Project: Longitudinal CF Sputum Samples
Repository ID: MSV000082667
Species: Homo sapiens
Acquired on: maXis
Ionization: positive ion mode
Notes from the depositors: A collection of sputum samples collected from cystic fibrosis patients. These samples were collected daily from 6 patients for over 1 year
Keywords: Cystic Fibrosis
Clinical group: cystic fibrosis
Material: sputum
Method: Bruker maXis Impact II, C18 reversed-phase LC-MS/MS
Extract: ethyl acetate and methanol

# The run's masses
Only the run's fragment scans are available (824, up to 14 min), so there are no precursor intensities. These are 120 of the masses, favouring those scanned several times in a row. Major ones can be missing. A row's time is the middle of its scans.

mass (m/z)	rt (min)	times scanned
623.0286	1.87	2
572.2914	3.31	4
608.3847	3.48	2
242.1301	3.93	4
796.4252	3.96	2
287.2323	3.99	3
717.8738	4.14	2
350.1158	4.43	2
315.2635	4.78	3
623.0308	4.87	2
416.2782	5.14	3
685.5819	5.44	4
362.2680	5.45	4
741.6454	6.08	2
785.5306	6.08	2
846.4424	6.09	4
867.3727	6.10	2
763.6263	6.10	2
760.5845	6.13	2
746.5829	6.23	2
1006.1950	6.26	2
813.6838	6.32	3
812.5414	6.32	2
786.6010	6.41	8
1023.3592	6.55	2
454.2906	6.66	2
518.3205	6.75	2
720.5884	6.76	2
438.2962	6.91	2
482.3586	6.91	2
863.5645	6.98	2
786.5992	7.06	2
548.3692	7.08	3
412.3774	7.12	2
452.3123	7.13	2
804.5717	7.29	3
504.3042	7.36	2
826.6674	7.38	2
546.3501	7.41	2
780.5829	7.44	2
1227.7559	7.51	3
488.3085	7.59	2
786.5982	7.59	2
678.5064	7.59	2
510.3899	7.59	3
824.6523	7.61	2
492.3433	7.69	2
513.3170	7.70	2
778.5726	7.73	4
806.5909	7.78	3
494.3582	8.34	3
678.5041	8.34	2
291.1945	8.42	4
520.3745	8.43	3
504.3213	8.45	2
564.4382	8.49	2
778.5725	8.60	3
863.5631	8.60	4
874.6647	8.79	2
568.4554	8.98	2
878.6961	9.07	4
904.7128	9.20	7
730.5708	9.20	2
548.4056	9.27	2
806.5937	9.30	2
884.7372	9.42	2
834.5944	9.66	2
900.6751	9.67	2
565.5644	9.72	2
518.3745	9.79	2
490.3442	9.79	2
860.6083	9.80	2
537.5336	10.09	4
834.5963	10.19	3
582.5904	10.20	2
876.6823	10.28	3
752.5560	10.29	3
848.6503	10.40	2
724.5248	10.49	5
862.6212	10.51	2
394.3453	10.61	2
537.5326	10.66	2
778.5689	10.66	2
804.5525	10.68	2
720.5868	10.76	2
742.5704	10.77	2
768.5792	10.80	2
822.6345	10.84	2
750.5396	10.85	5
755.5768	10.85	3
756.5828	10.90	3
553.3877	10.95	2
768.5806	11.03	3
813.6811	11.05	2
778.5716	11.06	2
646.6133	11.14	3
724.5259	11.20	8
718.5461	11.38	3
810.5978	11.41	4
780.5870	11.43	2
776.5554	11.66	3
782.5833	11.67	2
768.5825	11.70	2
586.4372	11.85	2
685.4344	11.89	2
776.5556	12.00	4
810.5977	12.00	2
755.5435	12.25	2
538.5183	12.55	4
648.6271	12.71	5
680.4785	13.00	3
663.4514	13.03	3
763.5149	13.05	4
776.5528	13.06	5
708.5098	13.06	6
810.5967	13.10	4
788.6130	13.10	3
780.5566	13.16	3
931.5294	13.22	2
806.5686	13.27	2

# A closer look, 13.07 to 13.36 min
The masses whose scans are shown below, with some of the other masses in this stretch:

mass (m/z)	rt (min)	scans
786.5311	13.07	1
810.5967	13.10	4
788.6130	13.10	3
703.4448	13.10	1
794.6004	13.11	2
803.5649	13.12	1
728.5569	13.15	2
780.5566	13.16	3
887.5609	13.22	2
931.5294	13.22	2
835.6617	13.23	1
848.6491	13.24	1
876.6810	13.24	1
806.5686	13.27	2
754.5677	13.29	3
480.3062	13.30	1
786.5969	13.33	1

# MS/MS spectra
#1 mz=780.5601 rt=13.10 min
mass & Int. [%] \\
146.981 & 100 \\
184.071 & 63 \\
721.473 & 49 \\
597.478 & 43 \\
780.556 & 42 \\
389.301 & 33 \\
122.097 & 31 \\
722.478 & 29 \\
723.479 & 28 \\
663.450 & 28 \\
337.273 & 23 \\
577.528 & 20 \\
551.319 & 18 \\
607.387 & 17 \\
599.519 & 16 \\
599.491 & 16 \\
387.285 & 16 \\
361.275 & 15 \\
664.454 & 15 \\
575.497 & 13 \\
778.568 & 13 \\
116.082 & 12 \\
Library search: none. No confident formula. Low-mass fragments fit 122.097 C8H12N+, 116.082 C4H10N3O+.

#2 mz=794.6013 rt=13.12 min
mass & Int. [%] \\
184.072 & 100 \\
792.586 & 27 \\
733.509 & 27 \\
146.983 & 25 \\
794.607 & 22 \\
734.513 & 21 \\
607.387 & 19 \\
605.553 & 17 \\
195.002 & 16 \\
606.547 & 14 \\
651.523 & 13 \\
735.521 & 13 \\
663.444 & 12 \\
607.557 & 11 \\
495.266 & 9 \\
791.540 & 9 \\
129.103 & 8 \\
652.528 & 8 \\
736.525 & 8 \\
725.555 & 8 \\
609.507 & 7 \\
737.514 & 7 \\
Best ion formula, uncertain: C46H85NO7P+.

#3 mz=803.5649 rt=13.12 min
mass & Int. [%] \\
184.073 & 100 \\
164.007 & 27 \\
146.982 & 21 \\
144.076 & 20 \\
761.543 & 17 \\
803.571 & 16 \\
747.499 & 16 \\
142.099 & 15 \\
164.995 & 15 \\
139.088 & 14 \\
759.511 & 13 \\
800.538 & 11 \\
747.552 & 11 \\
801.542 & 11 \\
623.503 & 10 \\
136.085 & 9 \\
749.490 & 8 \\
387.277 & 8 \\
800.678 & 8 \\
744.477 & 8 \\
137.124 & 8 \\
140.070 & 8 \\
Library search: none. No confident formula. Losses from the precursor: C6H12O6 to 623.503. Low-mass fragments fit 144.076 C5H10N3O2+.

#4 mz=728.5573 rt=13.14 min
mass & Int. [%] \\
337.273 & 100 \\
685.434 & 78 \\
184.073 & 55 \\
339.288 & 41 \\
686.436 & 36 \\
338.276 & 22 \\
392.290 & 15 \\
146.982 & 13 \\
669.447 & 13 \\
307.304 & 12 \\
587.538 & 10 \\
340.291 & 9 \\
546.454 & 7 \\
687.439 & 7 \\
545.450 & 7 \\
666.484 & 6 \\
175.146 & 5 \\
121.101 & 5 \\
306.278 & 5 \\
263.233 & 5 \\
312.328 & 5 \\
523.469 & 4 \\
The ion is C41H79NO7P+. (p = 0.93). Likely class: Glycerophospholipids.
Assigned peaks:
  121.101: C9H13+
  306.278: C20H36NO+
  337.273: C21H37O3+
  339.288: C21H39O3+
  392.290: C24H40O4+•
  546.454: C34H60NO4+
  587.538: C39H71O3+
  666.484: C38H69NO6P+

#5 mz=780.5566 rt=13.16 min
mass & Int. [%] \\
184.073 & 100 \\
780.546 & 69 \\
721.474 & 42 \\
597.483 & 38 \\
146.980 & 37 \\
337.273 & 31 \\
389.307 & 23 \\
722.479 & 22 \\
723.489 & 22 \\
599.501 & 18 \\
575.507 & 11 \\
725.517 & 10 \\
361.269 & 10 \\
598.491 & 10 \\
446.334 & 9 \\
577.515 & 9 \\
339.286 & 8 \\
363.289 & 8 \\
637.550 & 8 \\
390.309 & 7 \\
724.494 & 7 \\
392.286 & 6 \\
Probably PC 36:5, C44H78NO8P, as [M+H]+. (p = 0.77).
Assigned peaks:
  337.273: C21H37O3+
  363.289: C23H39O3+
  575.507: C40H65NO+•
  597.483: C32H70O7P+
  599.501: C39H67O4+
  722.479: C40H69NO8P+
  725.517: C44H72NO5P+•
  780.546: C44H79NO8P+ (precursor)

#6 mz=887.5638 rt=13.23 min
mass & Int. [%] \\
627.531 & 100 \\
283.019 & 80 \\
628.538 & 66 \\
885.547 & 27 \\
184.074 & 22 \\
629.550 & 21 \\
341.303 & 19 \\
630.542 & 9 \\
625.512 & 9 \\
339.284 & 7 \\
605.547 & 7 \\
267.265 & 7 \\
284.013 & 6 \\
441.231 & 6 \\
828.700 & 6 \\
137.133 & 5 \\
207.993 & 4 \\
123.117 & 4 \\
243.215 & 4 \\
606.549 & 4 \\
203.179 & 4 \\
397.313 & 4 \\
Tentatively the lipid PI 38:4 (C47H83O13P, [M+H]+). This scan alone may not settle the call. (p = 0.69).
Assigned peaks:
  123.117: C9H15+
  137.133: C10H17+
  341.303: C21H41O3+
  605.547: C39H73O4+
  627.531: C41H71O4+
  629.550: C41H73O4+

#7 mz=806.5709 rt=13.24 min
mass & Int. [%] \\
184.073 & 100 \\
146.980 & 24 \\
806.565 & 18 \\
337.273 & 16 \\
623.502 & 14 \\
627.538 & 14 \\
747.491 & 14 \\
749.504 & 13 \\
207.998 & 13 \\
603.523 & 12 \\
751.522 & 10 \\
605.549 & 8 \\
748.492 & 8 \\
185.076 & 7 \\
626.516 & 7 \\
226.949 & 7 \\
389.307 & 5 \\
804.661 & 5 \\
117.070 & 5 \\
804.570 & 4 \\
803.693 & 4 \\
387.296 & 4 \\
C46H81NO8P+; most likely C46H80NO8P as [M+H]+. No structure assigned. This scan alone may not settle the call. (p = 0.79).
Assigned peaks:
  117.070: C9H9+
  337.273: C21H37O3+
  605.549: C39H73O4+
  626.516: C40H68NO4+
  748.492: C42H71NO8P+
  806.565: C46H81NO8P+ (precursor)

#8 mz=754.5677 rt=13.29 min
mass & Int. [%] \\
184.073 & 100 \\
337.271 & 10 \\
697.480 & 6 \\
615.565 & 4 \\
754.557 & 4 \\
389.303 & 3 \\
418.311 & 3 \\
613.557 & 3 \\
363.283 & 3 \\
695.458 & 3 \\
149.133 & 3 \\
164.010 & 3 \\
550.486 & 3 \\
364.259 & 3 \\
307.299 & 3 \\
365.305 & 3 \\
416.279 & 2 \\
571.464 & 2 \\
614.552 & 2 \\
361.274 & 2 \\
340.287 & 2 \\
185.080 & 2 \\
Best ion formula, uncertain: C43H81NO7P+.

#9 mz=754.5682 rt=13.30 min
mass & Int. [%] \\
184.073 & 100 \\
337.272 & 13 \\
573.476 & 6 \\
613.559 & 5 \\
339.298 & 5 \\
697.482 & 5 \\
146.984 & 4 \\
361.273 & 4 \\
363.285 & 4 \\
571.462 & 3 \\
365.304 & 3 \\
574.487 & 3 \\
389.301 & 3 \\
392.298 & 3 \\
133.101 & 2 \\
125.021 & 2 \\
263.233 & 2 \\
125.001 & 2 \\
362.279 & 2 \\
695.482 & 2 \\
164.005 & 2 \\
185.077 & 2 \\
Best ion formula, uncertain: C43H81NO7P+.
Assigned peaks:
  146.984: C4H4O4P+

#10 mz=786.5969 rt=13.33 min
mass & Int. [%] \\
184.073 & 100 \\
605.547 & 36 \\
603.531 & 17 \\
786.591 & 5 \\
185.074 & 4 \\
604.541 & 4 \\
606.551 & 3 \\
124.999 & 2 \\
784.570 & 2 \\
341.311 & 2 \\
[M+H]+ of PC 36:2, C44H84NO8P (rule-based lipid annotation). Sum composition; the individual chains are not resolved.

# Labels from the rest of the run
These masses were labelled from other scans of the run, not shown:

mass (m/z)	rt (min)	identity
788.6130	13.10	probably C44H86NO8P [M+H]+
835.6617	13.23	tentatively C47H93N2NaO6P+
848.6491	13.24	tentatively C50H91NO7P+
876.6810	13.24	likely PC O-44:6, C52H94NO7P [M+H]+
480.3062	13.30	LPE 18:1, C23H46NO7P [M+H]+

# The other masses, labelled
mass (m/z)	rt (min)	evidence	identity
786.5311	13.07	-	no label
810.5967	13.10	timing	probably [M+Na]+ of the molecule that gives 788.6130 (C44H86NO8P)
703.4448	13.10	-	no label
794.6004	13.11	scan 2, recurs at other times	tentatively C46H85NO7P+ (perhaps background, or a peak's tail)
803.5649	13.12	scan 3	no label
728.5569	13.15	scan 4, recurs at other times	C41H79NO7P+ (perhaps background, or a peak's tail)
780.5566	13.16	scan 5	likely PC 36:5, C44H78NO8P [M+H]+
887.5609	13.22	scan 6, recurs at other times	tentatively PI 38:4, C47H83O13P [M+H]+ (perhaps background, or a peak's tail)
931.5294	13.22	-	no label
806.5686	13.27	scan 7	probably C46H80NO8P [M+H]+
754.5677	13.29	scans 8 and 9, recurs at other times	tentatively C43H81NO7P+ (perhaps background, or a peak's tail)
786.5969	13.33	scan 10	PC 36:2, C44H84NO8P [M+H]+

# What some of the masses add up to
- At 13.10 min, 2 masses probably come from one molecule, C44H86NO8P: 788.6130 [M+H]+ and 810.5967 [M+Na]+.